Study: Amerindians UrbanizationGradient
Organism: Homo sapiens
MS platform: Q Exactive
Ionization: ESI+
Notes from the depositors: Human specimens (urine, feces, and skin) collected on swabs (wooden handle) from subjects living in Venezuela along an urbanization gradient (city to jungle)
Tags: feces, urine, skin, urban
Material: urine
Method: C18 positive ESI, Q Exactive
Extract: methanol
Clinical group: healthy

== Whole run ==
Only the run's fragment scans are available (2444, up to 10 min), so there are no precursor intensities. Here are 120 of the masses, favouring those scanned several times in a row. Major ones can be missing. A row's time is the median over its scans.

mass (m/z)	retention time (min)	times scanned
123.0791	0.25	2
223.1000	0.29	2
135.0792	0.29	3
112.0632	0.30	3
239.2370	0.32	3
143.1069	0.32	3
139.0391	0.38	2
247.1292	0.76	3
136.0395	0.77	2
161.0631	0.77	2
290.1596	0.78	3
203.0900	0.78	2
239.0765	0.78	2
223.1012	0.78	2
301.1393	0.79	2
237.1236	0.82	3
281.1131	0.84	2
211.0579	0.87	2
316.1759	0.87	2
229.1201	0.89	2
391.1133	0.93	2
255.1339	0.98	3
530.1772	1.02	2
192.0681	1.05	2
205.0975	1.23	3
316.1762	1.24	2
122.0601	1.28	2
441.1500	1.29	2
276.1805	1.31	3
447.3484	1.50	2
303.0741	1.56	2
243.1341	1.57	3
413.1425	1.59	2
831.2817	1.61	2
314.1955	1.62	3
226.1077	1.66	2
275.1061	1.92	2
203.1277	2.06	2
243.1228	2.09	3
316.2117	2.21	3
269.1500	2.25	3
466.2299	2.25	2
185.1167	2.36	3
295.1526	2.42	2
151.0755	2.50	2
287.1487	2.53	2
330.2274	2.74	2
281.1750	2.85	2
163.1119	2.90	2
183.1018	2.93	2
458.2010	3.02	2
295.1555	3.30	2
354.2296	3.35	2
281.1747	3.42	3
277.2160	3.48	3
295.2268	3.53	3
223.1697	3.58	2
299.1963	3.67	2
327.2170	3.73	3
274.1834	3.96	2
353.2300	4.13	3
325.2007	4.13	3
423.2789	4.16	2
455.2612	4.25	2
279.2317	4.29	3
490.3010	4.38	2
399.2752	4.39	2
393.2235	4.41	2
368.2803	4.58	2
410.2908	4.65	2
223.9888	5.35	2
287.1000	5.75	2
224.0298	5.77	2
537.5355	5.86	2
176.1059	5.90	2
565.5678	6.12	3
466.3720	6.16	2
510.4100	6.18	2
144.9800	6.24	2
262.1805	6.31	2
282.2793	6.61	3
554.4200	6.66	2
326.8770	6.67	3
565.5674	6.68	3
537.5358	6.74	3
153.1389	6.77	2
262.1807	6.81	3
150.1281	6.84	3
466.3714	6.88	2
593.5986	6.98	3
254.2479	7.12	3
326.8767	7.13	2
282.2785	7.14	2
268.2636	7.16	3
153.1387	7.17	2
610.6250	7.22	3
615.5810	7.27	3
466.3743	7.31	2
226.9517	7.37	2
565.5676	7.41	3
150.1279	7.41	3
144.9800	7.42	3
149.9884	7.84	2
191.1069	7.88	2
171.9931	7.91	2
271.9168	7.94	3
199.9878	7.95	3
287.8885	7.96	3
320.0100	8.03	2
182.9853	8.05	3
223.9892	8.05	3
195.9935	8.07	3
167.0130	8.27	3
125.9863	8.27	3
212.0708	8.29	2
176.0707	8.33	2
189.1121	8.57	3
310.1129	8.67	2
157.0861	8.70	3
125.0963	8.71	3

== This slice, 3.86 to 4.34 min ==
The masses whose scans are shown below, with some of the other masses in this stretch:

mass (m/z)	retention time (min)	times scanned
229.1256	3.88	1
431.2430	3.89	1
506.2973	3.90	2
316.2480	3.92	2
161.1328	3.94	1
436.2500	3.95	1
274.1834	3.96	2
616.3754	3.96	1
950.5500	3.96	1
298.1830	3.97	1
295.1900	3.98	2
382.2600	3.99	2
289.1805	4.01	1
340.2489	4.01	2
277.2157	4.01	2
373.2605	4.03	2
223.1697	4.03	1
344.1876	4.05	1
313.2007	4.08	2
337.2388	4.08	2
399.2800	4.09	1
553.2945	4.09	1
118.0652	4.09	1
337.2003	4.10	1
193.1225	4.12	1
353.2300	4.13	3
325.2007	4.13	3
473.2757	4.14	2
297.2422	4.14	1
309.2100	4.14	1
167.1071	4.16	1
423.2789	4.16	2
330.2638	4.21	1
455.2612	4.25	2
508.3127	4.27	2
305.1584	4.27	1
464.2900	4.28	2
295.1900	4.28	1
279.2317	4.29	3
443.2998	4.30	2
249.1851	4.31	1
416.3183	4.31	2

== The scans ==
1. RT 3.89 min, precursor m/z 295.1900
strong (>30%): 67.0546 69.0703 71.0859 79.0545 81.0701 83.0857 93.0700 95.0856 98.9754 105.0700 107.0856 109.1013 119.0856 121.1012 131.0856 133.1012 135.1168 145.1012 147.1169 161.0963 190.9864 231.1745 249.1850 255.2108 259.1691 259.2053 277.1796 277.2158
The ion is C17H27O4+. This scan alone may not settle the call.
Peak assignments:
  67.0546: C5H7+
  69.0703: C5H9+
  71.0859: C5H11+
  79.0545: C6H7+
  81.0701: C6H9+
  83.0857: C6H11+
  93.0700: C7H9+
  95.0856: C7H11+
  105.0700: C8H9+
  107.0856: C8H11+
  109.1013: C8H13+
  119.0856: C9H11+
  121.1012: C9H13+
  131.0856: C10H11+
  133.1012: C10H13+
  135.1168: C10H15+
  145.1012: C11H13+
  147.1169: C11H15+
  161.0963: C11H13O+
  231.1745: C16H23O+ (loss of CH2O2 + H2O)
  249.1850: C16H25O2+ (loss of CH2O2)
  259.1691: C17H23O2+ (loss of 2 H2O)
  277.1796: C17H25O3+ (loss of H2O)

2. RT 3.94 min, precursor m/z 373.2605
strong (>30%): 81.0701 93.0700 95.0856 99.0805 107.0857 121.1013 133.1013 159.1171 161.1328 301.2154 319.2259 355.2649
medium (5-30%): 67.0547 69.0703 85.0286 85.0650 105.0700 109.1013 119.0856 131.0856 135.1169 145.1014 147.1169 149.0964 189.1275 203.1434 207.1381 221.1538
C20H37O6+; most likely C20H36O6 as [M+H]+. No structure assigned.
Peak assignments:
  67.0547: C5H7+
  69.0703: C5H9+
  81.0701: C6H9+
  85.0286: C4H5O2+
  85.0650: C5H9O+
  93.0700: C7H9+
  95.0856: C7H11+
  99.0805: C6H11O+
  105.0700: C8H9+
  107.0857: C8H11+
  109.1013: C8H13+
  119.0856: C9H11+
  121.1013: C9H13+
  131.0856: C10H11+
  133.1013: C10H13+
  135.1169: C10H15+
  145.1014: C11H13+
  147.1169: C11H15+
  149.0964: C10H13O+
  159.1171: C12H15+
  161.1328: C12H17+
  189.1275: C13H17O+
  203.1434: C14H19O+
  301.2154: C20H29O2+
  319.2259: C20H31O3+ (loss of 3 H2O)

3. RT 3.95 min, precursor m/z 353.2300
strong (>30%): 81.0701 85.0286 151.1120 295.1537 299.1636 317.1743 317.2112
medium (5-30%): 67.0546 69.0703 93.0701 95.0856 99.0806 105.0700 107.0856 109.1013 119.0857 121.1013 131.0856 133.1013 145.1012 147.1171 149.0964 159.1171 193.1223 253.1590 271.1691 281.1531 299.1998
Best ion formula, uncertain: C20H33O5+. This scan alone may not settle the call.
Ranked candidates for C20H32O5 [M+H]+:
  0.11 15-keto Prostaglandin E1, CCCCCC(=O)C=CC1C(O)CC(=O)C1CCCCCCC(=O)O
  0.89 none of these
Peak assignments:
  67.0546: C5H7+
  69.0703: C5H9+
  81.0701: C6H9+
  85.0286: C4H5O2+
  93.0701: C7H9+
  95.0856: C7H11+
  99.0806: C6H11O+
  105.0700: C8H9+
  107.0856: C8H11+
  109.1013: C8H13+
  119.0857: C9H11+
  121.1013: C9H13+
  131.0856: C10H11+
  133.1013: C10H13+
  145.1012: C11H13+
  147.1171: C11H15+
  149.0964: C10H13O+
  151.1120: C10H15O+
  159.1171: C12H15+
  193.1223: C12H17O2+
  253.1590: C18H21O+
  271.1691: C18H23O2+
  295.1537: C16H23O5+ (loss of C4H10)
  299.1998: C20H27O2+ (loss of 3 H2O)
  317.2112: C20H29O3+ (loss of 2 H2O)

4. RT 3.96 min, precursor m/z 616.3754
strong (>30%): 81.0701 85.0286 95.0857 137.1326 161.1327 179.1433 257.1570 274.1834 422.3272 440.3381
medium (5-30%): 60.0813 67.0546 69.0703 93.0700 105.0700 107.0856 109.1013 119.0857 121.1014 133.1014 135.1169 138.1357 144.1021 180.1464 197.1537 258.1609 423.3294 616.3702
By mass alone: 161.1327 C12H17+, 137.1326 C10H17+, 135.1169 C10H15+, 133.1014 C10H13+, 121.1014 C9H13+, 119.0857 C9H11+, 109.1013 C8H13+, 107.0856 C8H11+, 105.0700 C8H9+, 95.0857 C7H11+, 93.0700 C7H9+, 85.0286 C4H5O2+, 81.0701 C6H9+, 69.0703 C5H9+, 67.0546 C5H7+, 60.0813 C3H10N+.

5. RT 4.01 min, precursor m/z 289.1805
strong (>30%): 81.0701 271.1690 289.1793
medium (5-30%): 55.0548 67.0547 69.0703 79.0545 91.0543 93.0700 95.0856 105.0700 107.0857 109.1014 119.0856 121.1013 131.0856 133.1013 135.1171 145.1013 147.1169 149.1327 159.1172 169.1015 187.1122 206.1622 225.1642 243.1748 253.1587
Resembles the [M+H-2H2O]+ spectrum of FA 18:2;O3 (m/z 293.2111); the precursor differs by -H4. Ion formula C18H25O3+. The link is tentative.
Peak assignments:
  55.0548: C4H7+
  67.0547: C5H7+
  69.0703: C5H9+
  79.0545: C6H7+
  81.0701: C6H9+
  91.0543: C7H7+
  93.0700: C7H9+
  95.0856: C7H11+
  105.0700: C8H9+
  107.0857: C8H11+
  109.1014: C8H13+
  119.0856: C9H11+
  121.1013: C9H13+
  131.0856: C10H11+
  133.1013: C10H13+
  135.1171: C10H15+
  145.1013: C11H13+
  147.1169: C11H15+
  149.1327: C11H17+
  159.1172: C12H15+
  169.1015: C13H13+
  225.1642: C17H21+ (loss of CH2O2 + H2O)
  243.1748: C17H23O+ (loss of CH2O2)
  253.1587: C18H21O+ (loss of 2 H2O)
  271.1690: C18H23O2+ (loss of H2O)
  289.1793: precursor

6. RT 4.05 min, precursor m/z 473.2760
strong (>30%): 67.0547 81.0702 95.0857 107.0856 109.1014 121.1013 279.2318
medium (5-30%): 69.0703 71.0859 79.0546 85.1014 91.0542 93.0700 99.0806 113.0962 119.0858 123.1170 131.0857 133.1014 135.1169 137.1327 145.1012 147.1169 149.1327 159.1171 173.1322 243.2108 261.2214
Best ion formula, uncertain: C24H41O9+.
Peak assignments:
  67.0547: C5H7+
  69.0703: C5H9+
  71.0859: C5H11+
  79.0546: C6H7+
  81.0702: C6H9+
  85.1014: C6H13+
  91.0542: C7H7+
  93.0700: C7H9+
  95.0857: C7H11+
  99.0806: C6H11O+
  107.0856: C8H11+
  109.1014: C8H13+
  113.0962: C7H13O+
  119.0858: C9H11+
  121.1013: C9H13+
  123.1170: C9H15+
  131.0857: C10H11+
  133.1014: C10H13+
  135.1169: C10H15+
  137.1327: C10H17+
  145.1012: C11H13+
  147.1169: C11H15+
  149.1327: C11H17+
  159.1171: C12H15+
  173.1322: C13H17+
  243.2108: C18H27+
  261.2214: C18H29O+
  279.2318: C18H31O2+

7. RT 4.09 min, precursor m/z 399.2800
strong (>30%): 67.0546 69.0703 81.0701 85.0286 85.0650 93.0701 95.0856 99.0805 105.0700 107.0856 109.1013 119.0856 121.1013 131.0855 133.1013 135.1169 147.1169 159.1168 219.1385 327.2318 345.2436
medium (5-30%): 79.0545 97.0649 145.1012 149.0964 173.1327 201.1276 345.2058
By mass alone: 173.1327 C13H17+, 159.1168 C12H15+, 149.0964 C10H13O+, 147.1169 C11H15+, 145.1012 C11H13+, 135.1169 C10H15+, 133.1013 C10H13+, 131.0855 C10H11+, 121.1013 C9H13+, 119.0856 C9H11+, 109.1013 C8H13+, 107.0856 C8H11+, 105.0700 C8H9+, 95.0856 C7H11+, 93.0701 C7H9+, 85.0650 C5H9O+, 85.0286 C4H5O2+, 81.0701 C6H9+, 79.0545 C6H7+, 69.0703 C5H9+, 67.0546 C5H7+.

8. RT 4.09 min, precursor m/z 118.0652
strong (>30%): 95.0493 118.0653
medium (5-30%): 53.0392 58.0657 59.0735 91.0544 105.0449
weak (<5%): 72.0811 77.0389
The ion is C8H8N+.

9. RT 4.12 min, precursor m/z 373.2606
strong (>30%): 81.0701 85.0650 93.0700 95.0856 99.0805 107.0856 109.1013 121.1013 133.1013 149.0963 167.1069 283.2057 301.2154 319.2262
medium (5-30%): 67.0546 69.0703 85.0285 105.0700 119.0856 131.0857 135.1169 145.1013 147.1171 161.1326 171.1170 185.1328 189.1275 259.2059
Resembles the [M+H]+ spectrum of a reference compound (CC1CCC2(CO)C(C(=O)O)=CCCC2C1(C)CCC(CO)CCO, m/z 355.2479); the precursor differs by +H2O. Ion formula C20H37O6+. Treat the relationship as a lead only.
Peak assignments:
  67.0546: C5H7+
  69.0703: C5H9+
  81.0701: C6H9+
  85.0650: C5H9O+
  93.0700: C7H9+
  95.0856: C7H11+
  99.0805: C6H11O+
  105.0700: C8H9+
  107.0856: C8H11+
  109.1013: C8H13+
  119.0856: C9H11+
  121.1013: C9H13+
  131.0857: C10H11+
  133.1013: C10H13+
  135.1169: C10H15+
  145.1013: C11H13+
  147.1171: C11H15+
  149.0963: C10H13O+
  161.1326: C12H17+
  171.1170: C13H15+
  185.1328: C14H17+
  189.1275: C13H17O+
  283.2057: C20H27O+
  301.2154: C20H29O2+
  319.2262: C20H31O3+ (loss of 3 H2O)

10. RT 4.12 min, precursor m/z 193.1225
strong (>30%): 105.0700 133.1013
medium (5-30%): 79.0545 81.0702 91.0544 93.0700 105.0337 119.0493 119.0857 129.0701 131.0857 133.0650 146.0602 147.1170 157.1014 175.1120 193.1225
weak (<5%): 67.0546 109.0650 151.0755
The ion is C12H17O2+.
Peak assignments:
  67.0546: C5H7+
  79.0545: C6H7+
  81.0702: C6H9+
  91.0544: C7H7+
  93.0700: C7H9+
  105.0337: C7H5O+ (loss of C5H12O)
  105.0700: C8H9+ (loss of C4H8O2)
  109.0650: C7H9O+ (loss of C5H8O)
  119.0493: C8H7O+ (loss of C4H10O)
  119.0857: C9H11+ (loss of C3H6O2)
  129.0701: C10H9+
  131.0857: C10H11+ (loss of C2H6O2)
  133.0650: C9H9O+ (loss of C3H8O)
  133.1013: C10H13+ (loss of C2H4O2)
  147.1170: C11H15+ (loss of CH2O2)
  151.0755: C9H11O2+ (loss of C3H6)
  157.1014: C12H13+ (loss of 2 H2O)
  175.1120: C12H15O+ (loss of H2O)
  193.1225: precursor

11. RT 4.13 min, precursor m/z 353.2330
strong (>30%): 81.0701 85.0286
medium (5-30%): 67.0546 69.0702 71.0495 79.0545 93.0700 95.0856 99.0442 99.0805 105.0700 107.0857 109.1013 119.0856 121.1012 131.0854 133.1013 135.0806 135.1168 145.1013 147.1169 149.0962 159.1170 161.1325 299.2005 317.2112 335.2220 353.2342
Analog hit: a known compound | CC1CCC2(CO)C(C(=O)O)=CCCC2C1(C)CCC(CO)CCO | [M+H-H2O]+ | delta +15.9949 | +O. That gives C20H33O5+. The scaffold is a hypothesis.
Peak assignments:
  67.0546: C5H7+
  69.0702: C5H9+
  71.0495: C4H7O+
  79.0545: C6H7+
  81.0701: C6H9+
  93.0700: C7H9+
  95.0856: C7H11+
  99.0442: C5H7O2+
  99.0805: C6H11O+
  105.0700: C8H9+
  107.0857: C8H11+
  109.1013: C8H13+
  119.0856: C9H11+
  121.1012: C9H13+
  131.0854: C10H11+
  133.1013: C10H13+
  135.0806: C9H11O+
  135.1168: C10H15+
  145.1013: C11H13+
  147.1169: C11H15+
  149.0962: C10H13O+
  159.1170: C12H15+
  161.1325: C12H17+
  299.2005: C20H27O2+ (loss of 3 H2O)
  317.2112: C20H29O3+ (loss of 2 H2O)
  353.2342: precursor

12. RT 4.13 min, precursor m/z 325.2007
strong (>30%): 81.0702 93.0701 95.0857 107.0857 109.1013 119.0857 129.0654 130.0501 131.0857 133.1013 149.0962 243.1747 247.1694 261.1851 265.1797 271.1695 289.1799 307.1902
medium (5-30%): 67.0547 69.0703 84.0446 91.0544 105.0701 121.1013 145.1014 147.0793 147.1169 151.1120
Mass differences fit H2O to 307.1902, 2 H2O to 289.1799, 3 H2O to 271.1695, CH2O2 + H2O to 261.1851. By mass alone: 147.1169 C11H15+, 145.1014 C11H13+, 133.1013 C10H13+, 131.0857 C10H11+, 121.1013 C9H13+, 119.0857 C9H11+, 109.1013 C8H13+, 107.0857 C8H11+, 105.0701 C8H9+, 95.0857 C7H11+, 93.0701 C7H9+, 91.0544 C7H7+, 84.0446 C4H6NO+, 81.0702 C6H9+, 69.0703 C5H9+, 67.0547 C5H7+.

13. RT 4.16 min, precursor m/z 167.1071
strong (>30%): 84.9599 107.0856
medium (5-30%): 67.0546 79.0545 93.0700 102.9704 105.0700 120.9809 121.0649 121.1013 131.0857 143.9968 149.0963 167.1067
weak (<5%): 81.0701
C10H15O2+; most likely C10H14O2 as [M+H]+. No structure assigned.
Peak assignments:
  67.0546: C5H7+
  79.0545: C6H7+ (loss of C4H8O2)
  81.0701: C6H9+ (loss of C4H6O2)
  93.0700: C7H9+ (loss of C3H6O2)
  105.0700: C8H9+ (loss of C2H6O2)
  107.0856: C8H11+ (loss of C2H4O2)
  121.0649: C8H9O+ (loss of C2H6O)
  121.1013: C9H13+ (loss of CH2O2)
  131.0857: C10H11+ (loss of 2 H2O)
  149.0963: C10H13O+ (loss of H2O)
  167.1067: precursor

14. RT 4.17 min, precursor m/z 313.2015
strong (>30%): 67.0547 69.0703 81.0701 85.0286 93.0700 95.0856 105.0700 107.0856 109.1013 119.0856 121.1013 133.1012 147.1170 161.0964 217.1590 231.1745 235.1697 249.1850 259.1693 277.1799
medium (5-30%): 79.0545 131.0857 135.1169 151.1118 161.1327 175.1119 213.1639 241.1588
Best ion formula, uncertain: C17H29O5+.
Peak assignments:
  67.0547: C5H7+
  69.0703: C5H9+
  79.0545: C6H7+
  81.0701: C6H9+
  85.0286: C4H5O2+
  93.0700: C7H9+
  95.0856: C7H11+
  105.0700: C8H9+
  107.0856: C8H11+
  109.1013: C8H13+
  119.0856: C9H11+
  121.1013: C9H13+
  131.0857: C10H11+
  133.1012: C10H13+
  135.1169: C10H15+
  147.1170: C11H15+
  151.1118: C10H15O+
  161.0964: C11H13O+
  161.1327: C12H17+
  213.1639: C16H21+
  217.1590: C15H21O+
  231.1745: C16H23O+
  235.1697: C15H23O2+ (loss of C2H6O3)
  241.1588: C17H21O+
  249.1850: C16H25O2+ (loss of CH2O2 + H2O)
  259.1693: C17H23O2+ (loss of 3 H2O)
  277.1799: C17H25O3+ (loss of 2 H2O)

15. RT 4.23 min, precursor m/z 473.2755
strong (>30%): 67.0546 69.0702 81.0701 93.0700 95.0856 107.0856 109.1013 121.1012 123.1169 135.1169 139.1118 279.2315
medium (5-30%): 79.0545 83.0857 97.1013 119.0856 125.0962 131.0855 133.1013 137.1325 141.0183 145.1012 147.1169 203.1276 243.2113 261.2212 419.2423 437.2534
Best ion formula, uncertain: C24H41O9+.
Peak assignments:
  67.0546: C5H7+
  69.0702: C5H9+
  79.0545: C6H7+
  81.0701: C6H9+
  83.0857: C6H11+
  93.0700: C7H9+
  95.0856: C7H11+
  97.1013: C7H13+
  107.0856: C8H11+
  109.1013: C8H13+
  119.0856: C9H11+
  121.1012: C9H13+
  123.1169: C9H15+
  125.0962: C8H13O+
  131.0855: C10H11+
  133.1013: C10H13+
  135.1169: C10H15+
  137.1325: C10H17+
  139.1118: C9H15O+
  141.0183: C6H5O4+
  145.1012: C11H13+
  147.1169: C11H15+
  203.1276: C10H19O4+
  243.2113: C18H27+
  261.2212: C18H29O+
  279.2315: C18H31O2+
  419.2423: C24H35O6+ (loss of 3 H2O)
  437.2534: C24H37O7+ (loss of 2 H2O)

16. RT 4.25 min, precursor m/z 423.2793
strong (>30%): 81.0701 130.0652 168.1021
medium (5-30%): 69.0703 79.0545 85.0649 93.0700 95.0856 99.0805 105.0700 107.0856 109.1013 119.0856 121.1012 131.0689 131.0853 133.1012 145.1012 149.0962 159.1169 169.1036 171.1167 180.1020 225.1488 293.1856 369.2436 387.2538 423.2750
Candidate ion formulas, none certain: C22H39N4O2S+, score 0.11. By mass alone: 171.1167 C13H15+, 159.1169 C12H15+, 145.1012 C11H13+, 133.1012 C10H13+, 131.0853 C10H11+, 130.0652 C9H8N+, 121.1012 C9H13+, 119.0856 C9H11+, 109.1013 C8H13+, 107.0856 C8H11+, 105.0700 C8H9+, 95.0856 C7H11+, 93.0700 C7H9+, 81.0701 C6H9+, 79.0545 C6H7+, 69.0703 C5H9+.

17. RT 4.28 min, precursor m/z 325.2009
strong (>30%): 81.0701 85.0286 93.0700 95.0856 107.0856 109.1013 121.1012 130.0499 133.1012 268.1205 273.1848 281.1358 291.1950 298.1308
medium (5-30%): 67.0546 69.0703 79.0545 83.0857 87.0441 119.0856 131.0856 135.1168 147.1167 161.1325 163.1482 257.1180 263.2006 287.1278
Best ion formula, uncertain: C18H29O5+.
Peak assignments:
  67.0546: C5H7+
  69.0703: C5H9+
  79.0545: C6H7+
  81.0701: C6H9+
  83.0857: C6H11+
  85.0286: C4H5O2+
  87.0441: C4H7O2+
  93.0700: C7H9+
  95.0856: C7H11+
  107.0856: C8H11+
  109.1013: C8H13+
  119.0856: C9H11+
  121.1012: C9H13+
  131.0856: C10H11+
  133.1012: C10H13+
  135.1168: C10H15+
  147.1167: C11H15+
  161.1325: C12H17+
  163.1482: C12H19+
  263.2006: C17H27O2+ (loss of CH2O3)

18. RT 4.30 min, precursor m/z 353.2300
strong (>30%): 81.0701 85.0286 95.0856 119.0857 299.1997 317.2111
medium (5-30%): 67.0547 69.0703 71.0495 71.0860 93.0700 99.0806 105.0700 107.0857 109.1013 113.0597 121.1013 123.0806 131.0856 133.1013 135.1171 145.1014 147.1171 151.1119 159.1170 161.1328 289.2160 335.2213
C20H33O5+; most likely C20H32O5 as [M+H]+. No structure assigned.
Peak assignments:
  67.0547: C5H7+
  69.0703: C5H9+
  71.0495: C4H7O+
  71.0860: C5H11+
  81.0701: C6H9+
  85.0286: C4H5O2+
  93.0700: C7H9+
  95.0856: C7H11+
  99.0806: C6H11O+
  105.0700: C8H9+
  107.0857: C8H11+
  109.1013: C8H13+
  113.0597: C6H9O2+
  119.0857: C9H11+
  121.1013: C9H13+
  123.0806: C8H11O+
  131.0856: C10H11+
  133.1013: C10H13+
  135.1171: C10H15+
  145.1014: C11H13+
  147.1171: C11H15+
  151.1119: C10H15O+
  159.1170: C12H15+
  161.1328: C12H17+
  289.2160: C19H29O2+ (loss of CH2O2 + H2O)
  299.1997: C20H27O2+ (loss of 3 H2O)
  317.2111: C20H29O3+ (loss of 2 H2O)
  335.2213: C20H31O4+ (loss of H2O)

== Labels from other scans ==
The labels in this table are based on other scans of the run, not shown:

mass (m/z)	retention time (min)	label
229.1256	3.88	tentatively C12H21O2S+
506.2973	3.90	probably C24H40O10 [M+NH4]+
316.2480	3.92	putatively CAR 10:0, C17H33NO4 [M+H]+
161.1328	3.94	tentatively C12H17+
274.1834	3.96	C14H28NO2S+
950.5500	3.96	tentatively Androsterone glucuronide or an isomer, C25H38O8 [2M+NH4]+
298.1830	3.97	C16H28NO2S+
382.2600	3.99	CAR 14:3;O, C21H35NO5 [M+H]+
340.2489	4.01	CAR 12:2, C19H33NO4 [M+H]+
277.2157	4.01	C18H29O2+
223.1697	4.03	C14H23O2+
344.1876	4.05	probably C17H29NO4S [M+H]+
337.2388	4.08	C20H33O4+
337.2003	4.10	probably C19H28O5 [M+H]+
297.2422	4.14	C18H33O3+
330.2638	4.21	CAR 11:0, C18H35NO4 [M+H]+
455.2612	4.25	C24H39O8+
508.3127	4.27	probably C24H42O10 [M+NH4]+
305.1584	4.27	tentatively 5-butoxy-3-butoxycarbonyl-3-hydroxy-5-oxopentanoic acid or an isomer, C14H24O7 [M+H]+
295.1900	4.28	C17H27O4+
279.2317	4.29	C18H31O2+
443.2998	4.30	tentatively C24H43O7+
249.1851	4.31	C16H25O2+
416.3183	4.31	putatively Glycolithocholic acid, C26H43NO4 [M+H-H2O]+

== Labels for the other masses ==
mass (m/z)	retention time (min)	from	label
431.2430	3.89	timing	probably [M+H-2H2O]+ of the molecule that gives 950.5500 (tentatively Androsterone glucuronide or an isomer)
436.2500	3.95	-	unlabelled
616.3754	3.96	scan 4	unlabelled
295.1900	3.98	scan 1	probably C17H27O4+
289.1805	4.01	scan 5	C18H25O3+
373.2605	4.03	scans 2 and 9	probably C20H36O6 [M+H]+
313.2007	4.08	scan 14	tentatively C17H29O5+
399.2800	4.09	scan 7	unlabelled
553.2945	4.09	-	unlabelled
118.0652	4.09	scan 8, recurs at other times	probably C8H8N+ (perhaps background, or a peak's tail)
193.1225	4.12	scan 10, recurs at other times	C12H17O2+ (perhaps background, or a peak's tail)
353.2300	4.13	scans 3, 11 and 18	probably C20H32O5 [M+H]+
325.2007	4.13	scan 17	tentatively C18H29O5+
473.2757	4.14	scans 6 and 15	tentatively C24H41O9+
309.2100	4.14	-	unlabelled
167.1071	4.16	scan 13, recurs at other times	probably C10H14O2 [M+H]+ (perhaps background, or a peak's tail)
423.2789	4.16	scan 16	unlabelled
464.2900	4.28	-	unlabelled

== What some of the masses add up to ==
- At 3.96 min, 2 masses probably come from one molecule, tentatively Androsterone glucuronide or an isomer (C25H38O8): 950.5500 [2M+NH4]+ and 431.2430 [M+H-2H2O]+.